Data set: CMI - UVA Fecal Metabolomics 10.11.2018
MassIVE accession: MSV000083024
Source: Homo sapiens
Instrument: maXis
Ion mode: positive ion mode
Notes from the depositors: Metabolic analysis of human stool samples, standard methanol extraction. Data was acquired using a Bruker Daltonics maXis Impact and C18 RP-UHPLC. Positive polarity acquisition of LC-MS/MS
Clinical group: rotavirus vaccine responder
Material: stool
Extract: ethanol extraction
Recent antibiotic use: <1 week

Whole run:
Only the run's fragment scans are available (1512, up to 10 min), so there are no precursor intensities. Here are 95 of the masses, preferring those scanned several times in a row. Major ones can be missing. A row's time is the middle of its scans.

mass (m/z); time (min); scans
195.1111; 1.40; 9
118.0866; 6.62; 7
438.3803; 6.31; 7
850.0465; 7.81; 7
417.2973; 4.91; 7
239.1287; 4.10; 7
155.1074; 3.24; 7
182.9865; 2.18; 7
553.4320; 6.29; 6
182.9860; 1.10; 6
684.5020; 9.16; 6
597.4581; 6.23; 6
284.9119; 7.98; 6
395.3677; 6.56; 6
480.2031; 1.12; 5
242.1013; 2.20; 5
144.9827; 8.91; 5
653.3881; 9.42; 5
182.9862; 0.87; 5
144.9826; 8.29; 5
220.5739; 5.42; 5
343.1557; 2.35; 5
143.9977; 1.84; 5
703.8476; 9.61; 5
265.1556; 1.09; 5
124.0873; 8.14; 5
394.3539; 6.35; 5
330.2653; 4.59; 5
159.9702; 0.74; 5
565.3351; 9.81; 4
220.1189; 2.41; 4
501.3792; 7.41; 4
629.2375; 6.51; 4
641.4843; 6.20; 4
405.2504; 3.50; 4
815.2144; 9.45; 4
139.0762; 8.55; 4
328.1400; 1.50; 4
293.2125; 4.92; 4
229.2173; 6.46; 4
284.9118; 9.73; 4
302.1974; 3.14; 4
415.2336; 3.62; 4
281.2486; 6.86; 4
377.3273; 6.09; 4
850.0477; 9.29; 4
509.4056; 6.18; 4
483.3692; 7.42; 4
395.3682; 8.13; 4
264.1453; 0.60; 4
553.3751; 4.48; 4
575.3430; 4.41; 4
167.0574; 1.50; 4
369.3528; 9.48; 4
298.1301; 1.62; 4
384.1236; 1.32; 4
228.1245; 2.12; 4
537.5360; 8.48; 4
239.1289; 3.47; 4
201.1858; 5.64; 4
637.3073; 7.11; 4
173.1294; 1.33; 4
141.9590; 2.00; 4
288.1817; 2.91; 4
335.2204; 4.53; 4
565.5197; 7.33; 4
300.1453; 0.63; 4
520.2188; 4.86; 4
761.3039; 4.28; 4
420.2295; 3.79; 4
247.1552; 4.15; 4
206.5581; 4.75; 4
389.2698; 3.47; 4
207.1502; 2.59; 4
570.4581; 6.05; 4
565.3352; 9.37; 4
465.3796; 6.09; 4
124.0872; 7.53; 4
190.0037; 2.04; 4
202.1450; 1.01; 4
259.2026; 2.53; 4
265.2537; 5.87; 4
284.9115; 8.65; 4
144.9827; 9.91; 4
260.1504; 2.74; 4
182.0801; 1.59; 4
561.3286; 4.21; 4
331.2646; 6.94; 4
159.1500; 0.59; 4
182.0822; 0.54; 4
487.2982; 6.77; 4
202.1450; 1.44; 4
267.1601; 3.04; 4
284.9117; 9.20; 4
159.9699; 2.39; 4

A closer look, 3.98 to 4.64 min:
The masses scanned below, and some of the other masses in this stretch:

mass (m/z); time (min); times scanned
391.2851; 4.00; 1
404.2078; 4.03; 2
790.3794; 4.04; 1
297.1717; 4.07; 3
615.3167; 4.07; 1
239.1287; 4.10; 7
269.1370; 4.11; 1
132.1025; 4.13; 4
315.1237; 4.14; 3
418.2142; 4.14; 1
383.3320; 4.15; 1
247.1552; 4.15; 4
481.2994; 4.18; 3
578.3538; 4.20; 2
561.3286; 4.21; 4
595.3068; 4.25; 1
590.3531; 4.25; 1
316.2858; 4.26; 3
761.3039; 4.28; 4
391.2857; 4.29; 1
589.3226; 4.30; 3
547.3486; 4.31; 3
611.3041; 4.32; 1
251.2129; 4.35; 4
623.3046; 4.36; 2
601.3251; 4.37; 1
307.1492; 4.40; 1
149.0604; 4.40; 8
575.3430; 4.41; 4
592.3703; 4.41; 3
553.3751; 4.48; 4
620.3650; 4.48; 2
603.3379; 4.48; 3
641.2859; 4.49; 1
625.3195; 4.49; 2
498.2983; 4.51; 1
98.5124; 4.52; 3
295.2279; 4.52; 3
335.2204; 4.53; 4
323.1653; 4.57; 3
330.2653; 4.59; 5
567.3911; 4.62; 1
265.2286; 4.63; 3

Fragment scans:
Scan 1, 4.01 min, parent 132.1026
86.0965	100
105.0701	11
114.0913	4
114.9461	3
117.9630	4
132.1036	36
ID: Likely formula C6H13NO2 ([M+H]+, ion C6H14NO2+). (p = 0.98). Class: Carboxylic acids and derivatives.
Chance of each structure for C6H13NO2 [M+H]+:
  Leucine, CC(C)CC(N)C(=O)O (27%)
  Isoleucine, CCC(C)C(N)C(=O)O (5%)
  other (68%)
Peak formulas, by exact mass:
  132.1036: precursor
  86.0965: C5H12N+ (CH2O2 lost)

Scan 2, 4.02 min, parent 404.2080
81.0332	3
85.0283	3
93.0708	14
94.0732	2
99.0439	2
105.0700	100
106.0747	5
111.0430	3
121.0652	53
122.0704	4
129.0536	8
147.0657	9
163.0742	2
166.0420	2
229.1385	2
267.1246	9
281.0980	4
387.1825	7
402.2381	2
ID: Likely formula C22H26O6 ([M+NH4]+, ion C22H30NO6+). (p = 0.94).
Chance of each structure for C22H26O6 [M+NH4]+:
  Cc1ccc(C2OC3COC(c4ccc(C)cc4)OC3C(C(O)CO)O2)cc1 (47%)
  Cc1ccc(C2OCC(C(O)C(O)C3COC(c4ccc(C)cc4)O3)O2)cc1 (9%)
  Cc1ccccc1C1OC2COC(c3ccccc3C)OC2C(C(O)CO)O1 (4%)
  Cc1ccc(C2OCC(C3OC(c4ccc(C)cc4)OC3C(O)CO)O2)cc1 (3%)
  other (37%)
Peak formulas, by exact mass:
  387.1825: C22H27O6+ (NH3 lost)
  267.1246: C14H19O5+
  147.0657: C6H11O4+
  121.0652: C8H9O+
  105.0700: C8H9+
  93.0708: C7H9+

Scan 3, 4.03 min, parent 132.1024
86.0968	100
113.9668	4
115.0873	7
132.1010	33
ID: Likely formula C6H13NO2 ([M+H]+, ion C6H14NO2+). (p = 0.95). Class: Carboxylic acids and derivatives.
Chance of each structure for C6H13NO2 [M+H]+:
  Isoleucine, CCC(C)C(N)C(=O)O (27%)
  Leucine, CC(C)CC(N)C(=O)O (6%)
  other (67%)
Peak formulas, by exact mass:
  132.1010: precursor
  86.0968: C5H12N+ (CH2O2 lost)

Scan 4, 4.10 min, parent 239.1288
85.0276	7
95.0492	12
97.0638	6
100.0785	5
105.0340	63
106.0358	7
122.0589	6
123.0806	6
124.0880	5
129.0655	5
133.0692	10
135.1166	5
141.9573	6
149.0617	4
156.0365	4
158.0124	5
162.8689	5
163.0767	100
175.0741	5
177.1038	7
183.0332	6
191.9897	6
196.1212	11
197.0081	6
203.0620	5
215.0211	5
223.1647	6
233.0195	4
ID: Ion formula C13H19O4+; adduct and structure open. (p = 0.93). Class: Benzene and substituted derivatives.
Peak formulas, by exact mass:
  163.0767: C10H11O2+ (C3H8O2 lost)
  135.1166: C10H15+
  123.0806: C8H11O+
  105.0340: C7H5O+
  95.0492: C6H7O+

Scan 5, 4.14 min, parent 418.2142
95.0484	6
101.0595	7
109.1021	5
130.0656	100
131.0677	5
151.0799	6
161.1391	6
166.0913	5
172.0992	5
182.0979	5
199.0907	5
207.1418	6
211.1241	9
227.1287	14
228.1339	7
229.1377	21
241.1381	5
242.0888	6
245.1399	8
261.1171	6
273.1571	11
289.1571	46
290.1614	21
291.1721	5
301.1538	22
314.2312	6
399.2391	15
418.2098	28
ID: Likely formula C25H27N3O3 ([M+H]+, ion C25H28N3O3+). A better scan would help confirm this. (p = 0.79).
Peak formulas, by exact mass:
  418.2098: precursor
  291.1721: C16H23N2O3+
  289.1571: C19H19N3+•
  211.1241: C14H15N2+
  130.0656: C9H8N+
  109.1021: C8H13+
  101.0595: C5H9O2+

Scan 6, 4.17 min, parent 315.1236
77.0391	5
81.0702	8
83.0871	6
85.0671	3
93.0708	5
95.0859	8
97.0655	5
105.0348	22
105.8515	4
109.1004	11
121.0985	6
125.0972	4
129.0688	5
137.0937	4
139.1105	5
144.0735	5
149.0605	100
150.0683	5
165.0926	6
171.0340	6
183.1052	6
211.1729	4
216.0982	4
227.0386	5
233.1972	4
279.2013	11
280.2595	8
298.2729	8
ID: Ion formula C18H19O5+; adduct and structure open. (p = 0.99).
Chance of each structure for C18H18O5 [M+H]+:
  Diethylene glycol dibenzoate, O=C(OCCOCCOC(=O)c1ccccc1)c1ccccc1 (21%)
  other (79%)
Peak formulas, by exact mass:
  149.0605: C9H9O2+
  97.0655: C6H9O+
  95.0859: C7H11+
  93.0708: C7H9+
  81.0702: C6H9+
  77.0391: C6H5+

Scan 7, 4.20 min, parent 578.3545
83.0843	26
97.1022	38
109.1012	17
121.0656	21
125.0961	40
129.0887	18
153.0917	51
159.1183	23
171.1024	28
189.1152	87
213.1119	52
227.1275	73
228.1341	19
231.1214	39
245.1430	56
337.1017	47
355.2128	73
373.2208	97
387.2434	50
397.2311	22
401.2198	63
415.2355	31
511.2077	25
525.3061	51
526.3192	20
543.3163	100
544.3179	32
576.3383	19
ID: Ion formula C28H52NO11+; adduct and structure open. (p = 0.93).
Peak formulas, by exact mass:
  543.3163: C28H47O10+ (H2O + NH3 lost)
  525.3061: C28H45O9+ (2 H2O + NH3 lost)
  415.2355: C21H35O8+
  401.2198: C20H33O8+
  355.2128: C19H31O6+
  337.1017: C12H19NO10+•
  227.1275: C12H19O4+
  213.1119: C11H17O4+
  189.1152: C12H15NO+•
  171.1024: C9H15O3+
  153.0917: C9H13O2+
  125.0961: C8H13O+
  121.0656: C8H9O+
  109.1012: C8H13+
  97.1022: C7H13+

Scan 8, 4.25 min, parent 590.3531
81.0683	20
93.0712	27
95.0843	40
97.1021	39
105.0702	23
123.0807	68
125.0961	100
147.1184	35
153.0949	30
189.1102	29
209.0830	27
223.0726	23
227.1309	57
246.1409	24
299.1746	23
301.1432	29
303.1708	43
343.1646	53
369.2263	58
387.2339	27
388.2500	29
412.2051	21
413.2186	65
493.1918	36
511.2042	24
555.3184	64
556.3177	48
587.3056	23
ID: Small ions: 123.0807 C8H11O+, 105.0702 C8H9+, 97.1021 C7H13+.

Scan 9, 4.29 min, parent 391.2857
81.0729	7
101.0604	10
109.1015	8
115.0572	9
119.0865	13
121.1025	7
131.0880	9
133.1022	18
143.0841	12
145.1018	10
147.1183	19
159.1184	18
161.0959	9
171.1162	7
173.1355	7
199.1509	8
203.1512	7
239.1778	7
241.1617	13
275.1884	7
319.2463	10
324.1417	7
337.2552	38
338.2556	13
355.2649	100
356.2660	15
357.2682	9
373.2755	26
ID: Ion formula C24H39O4+; adduct and structure open. (p = 1.00). Class: Steroids and steroid derivatives.
Peak formulas, by exact mass:
  373.2755: C24H37O3+ (H2O lost)
  355.2649: C24H35O2+ (2 H2O lost)
  161.0959: C11H13O+
  145.1018: C11H13+
  133.1022: C10H13+
  121.1025: C9H13+
  119.0865: C9H11+
  109.1015: C8H13+
  101.0604: C5H9O2+

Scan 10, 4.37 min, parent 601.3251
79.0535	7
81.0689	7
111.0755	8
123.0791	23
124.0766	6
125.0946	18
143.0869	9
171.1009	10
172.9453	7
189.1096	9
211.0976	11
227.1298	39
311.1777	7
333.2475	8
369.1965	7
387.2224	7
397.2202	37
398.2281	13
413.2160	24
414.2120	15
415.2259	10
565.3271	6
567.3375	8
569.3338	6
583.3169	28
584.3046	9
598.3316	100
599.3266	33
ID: Small ions: 124.0766 C7H10NO+.

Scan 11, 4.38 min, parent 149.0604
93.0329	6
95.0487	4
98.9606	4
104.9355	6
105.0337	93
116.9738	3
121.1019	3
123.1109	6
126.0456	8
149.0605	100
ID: Likely formula C9H8O2 ([M+H]+, ion C9H9O2+). (p = 0.99).
Chance of each structure for C9H8O2 [M+H]+:
  Cinnamic acid, O=C(O)C=Cc1ccccc1 (28%)
  Vinyl benzoate, C=COC(=O)c1ccccc1 (18%)
  other (54%)
Peak formulas, by exact mass:
  149.0605: precursor
  105.0337: C7H5O+ (C2H4O lost)
  95.0487: C6H7O+ (C3H2O lost)
  93.0329: C6H5O+ (C3H4O lost)

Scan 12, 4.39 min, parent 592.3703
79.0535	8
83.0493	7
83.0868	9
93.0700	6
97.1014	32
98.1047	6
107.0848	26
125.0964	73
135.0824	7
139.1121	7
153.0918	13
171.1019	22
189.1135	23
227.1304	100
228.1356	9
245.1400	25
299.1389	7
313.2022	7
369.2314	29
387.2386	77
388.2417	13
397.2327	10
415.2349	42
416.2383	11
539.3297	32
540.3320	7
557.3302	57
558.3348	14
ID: Ion formula C29H54NO11+; adduct and structure open. (p = 1.00).
Peak formulas, by exact mass:
  415.2349: C21H35O8+
  387.2386: C20H35O7+
  313.2022: C17H29O5+
  245.1400: C12H21O5+
  227.1304: C15H17NO+•
  189.1135: C9H17O4+
  171.1019: C9H15O3+
  153.0918: C9H13O2+
  139.1121: C9H15O+
  125.0964: C8H13O+
  97.1014: C7H13+
  93.0700: C7H9+
  83.0868: C6H11+
  83.0493: C5H7O+
  79.0535: C6H7+

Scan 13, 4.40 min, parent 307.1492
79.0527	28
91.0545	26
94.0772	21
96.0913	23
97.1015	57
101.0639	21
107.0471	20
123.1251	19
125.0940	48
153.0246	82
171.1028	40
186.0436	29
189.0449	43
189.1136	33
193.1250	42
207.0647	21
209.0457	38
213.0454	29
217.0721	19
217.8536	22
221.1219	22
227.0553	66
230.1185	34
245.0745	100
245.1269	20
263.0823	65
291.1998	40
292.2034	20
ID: Small ions: 97.1015 C7H13+, 91.0545 C7H7+.

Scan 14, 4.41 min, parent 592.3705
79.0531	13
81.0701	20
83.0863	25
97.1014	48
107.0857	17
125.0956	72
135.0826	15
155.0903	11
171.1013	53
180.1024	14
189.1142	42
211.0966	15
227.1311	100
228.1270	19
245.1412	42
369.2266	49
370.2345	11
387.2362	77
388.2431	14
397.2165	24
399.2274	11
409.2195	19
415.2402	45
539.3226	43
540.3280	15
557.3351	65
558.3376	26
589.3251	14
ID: Ion formula C29H54NO11+; adduct and structure open. (p = 1.00).
Peak formulas, by exact mass:
  557.3351: C29H49O10+ (H2O + NH3 lost)
  539.3226: C29H47O9+ (2 H2O + NH3 lost)
  399.2274: C20H33NO7+•
  370.2345: C20H34O6+•
  369.2266: C20H33O6+
  245.1412: C15H19NO2+•
  227.1311: C15H17NO+•
  211.0966: C11H15O4+
  180.1024: C10H14NO2+
  171.1013: C9H15O3+
  125.0956: C8H13O+
  107.0857: C8H11+
  97.1014: C7H13+
  83.0863: C6H11+
  81.0701: C6H9+

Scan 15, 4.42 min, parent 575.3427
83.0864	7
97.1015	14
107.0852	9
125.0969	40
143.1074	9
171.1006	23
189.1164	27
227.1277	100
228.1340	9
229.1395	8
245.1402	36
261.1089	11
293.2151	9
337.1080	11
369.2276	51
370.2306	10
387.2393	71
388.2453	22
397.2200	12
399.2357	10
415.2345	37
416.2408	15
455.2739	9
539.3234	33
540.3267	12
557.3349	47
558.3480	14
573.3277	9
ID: Likely formula C29H50O11 ([M+H]+, ion C29H51O11+). (p = 0.92). Class: Glycerolipids.
Peak formulas, by exact mass:
  557.3349: C29H49O10+ (H2O lost)
  539.3234: C29H47O9+ (2 H2O lost)
  415.2345: C21H35O8+
  387.2393: C20H35O7+
  369.2276: C20H33O6+
  227.1277: C12H19O4+
  143.1074: C8H15O2+
  125.0969: C8H13O+
  107.0852: C8H11+
  97.1015: C7H13+
  83.0864: C6H11+

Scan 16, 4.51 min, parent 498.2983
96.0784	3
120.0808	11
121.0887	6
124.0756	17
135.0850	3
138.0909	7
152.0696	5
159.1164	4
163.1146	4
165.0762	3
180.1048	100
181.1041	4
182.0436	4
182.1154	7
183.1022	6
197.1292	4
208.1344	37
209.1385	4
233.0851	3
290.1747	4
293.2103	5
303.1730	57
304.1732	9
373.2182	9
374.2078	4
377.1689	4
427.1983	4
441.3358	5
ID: Tentative composition C28H40N3O5+. (p = 0.53).
Peak formulas, by exact mass:
  374.2078: C20H28N3O4+
  373.2182: C26H29O2+
  303.1730: C20H21N3+•
  208.1344: C12H18NO2+
  197.1292: C10H17N2O2+
  183.1022: C10H15O3+
  138.0909: C8H12NO+
  124.0756: C7H10NO+
  120.0808: C8H10N+

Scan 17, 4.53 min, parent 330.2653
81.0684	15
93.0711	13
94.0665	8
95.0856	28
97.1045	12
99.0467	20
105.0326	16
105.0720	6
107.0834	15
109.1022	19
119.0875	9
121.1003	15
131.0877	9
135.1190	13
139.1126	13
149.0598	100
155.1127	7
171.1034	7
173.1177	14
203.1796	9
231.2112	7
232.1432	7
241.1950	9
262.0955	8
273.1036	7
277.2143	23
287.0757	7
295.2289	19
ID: Ion formula C18H36NO4+; adduct and structure open. (p = 0.98).
Peak formulas, by exact mass:
  295.2289: C18H31O3+ (H2O + NH3 lost)
  241.1950: C18H25+
  231.2112: C17H27+
  203.1796: C15H23+
  173.1177: C9H17O3+
  149.0598: C9H9O2+
  139.1126: C9H15O+
  109.1022: C8H13+
  95.0856: C7H11+

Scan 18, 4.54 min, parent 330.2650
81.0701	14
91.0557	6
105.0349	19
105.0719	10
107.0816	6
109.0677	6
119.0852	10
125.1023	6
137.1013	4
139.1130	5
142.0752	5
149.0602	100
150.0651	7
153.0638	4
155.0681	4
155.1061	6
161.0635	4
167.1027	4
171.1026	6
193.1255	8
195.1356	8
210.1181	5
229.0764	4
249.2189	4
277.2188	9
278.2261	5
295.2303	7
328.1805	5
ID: Ion formula C18H36NO4+; adduct and structure open. (p = 0.99).
Peak formulas, by exact mass:
  171.1026: C9H15O3+
  149.0602: C9H9O2+
  139.1130: C9H15O+
  119.0852: C9H11+
  81.0701: C6H9+

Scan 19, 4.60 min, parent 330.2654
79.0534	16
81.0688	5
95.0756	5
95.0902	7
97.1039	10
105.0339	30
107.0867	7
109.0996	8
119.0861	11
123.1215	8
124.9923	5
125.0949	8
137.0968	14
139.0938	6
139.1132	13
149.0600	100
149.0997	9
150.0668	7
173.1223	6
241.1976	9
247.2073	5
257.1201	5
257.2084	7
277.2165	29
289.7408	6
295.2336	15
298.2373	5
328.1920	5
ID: Ion formula C18H36NO4+; adduct and structure open. (p = 0.95).
Peak formulas, by exact mass:
  298.2373: C17H32NO3+ (CH4O lost)
  277.2165: C18H29O2+ (2 H2O + NH3 lost)
  247.2073: C17H27O+
  149.0600: C9H9O2+
  137.0968: C9H13O+
  119.0861: C9H11+
  107.0867: C8H11+
  105.0339: C7H5O+

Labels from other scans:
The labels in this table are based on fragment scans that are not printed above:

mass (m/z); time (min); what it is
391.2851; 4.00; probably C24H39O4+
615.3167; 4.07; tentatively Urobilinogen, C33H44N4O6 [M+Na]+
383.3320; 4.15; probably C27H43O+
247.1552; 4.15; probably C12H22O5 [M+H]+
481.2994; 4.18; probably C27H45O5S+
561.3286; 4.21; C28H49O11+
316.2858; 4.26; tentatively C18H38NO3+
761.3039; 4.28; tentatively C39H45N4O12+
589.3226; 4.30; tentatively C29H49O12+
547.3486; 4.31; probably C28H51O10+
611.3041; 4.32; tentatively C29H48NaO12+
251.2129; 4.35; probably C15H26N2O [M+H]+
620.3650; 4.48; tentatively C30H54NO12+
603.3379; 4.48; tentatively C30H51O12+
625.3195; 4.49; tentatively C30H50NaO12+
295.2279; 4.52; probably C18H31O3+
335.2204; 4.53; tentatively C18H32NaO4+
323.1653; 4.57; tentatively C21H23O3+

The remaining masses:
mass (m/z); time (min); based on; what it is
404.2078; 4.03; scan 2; probably C22H26O6 [M+NH4]+
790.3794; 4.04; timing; probably [2M+NH4]+ of the molecule that gives 404.2078 (C22H26O6)
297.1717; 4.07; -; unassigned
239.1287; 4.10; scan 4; C13H19O4+
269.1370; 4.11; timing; probably [M+Na]+ of the molecule that gives 247.1552 (C12H22O5)
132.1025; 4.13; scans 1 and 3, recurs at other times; probably C6H13NO2 [M+H]+ (perhaps background, or a peak's tail)
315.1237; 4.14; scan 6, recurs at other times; C18H19O5+ (perhaps background, or a peak's tail)
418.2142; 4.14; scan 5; probably C25H27N3O3 [M+H]+
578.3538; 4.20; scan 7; C28H52NO11+
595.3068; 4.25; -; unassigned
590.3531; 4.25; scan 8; unassigned
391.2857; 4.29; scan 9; C24H39O4+
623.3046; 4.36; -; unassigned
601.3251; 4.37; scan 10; unassigned
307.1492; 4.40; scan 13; unassigned
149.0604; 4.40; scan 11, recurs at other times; probably C9H8O2 [M+H]+ (perhaps background, or a peak's tail)
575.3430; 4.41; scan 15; probably C29H50O11 [M+H]+
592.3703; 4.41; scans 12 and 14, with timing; probably [M+NH4]+ of the molecule that gives 575.3430 (C29H50O11)
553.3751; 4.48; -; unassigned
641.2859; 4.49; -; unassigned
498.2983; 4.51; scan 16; tentatively C28H40N3O5+
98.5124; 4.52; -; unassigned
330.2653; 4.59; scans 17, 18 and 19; C18H36NO4+
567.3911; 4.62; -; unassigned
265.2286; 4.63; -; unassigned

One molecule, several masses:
- At 4.03 min, 2 masses probably come from one molecule, C22H26O6: 404.2078 [M+NH4]+ and 790.3794 [2M+NH4]+.
- At 4.15 min, 2 masses probably come from one molecule, C12H22O5: 247.1552 [M+H]+ and 269.1370 [M+Na]+.
- At 4.41 min, 2 masses probably come from one molecule, C29H50O11: 575.3430 [M+H]+ and 592.3703 [M+NH4]+.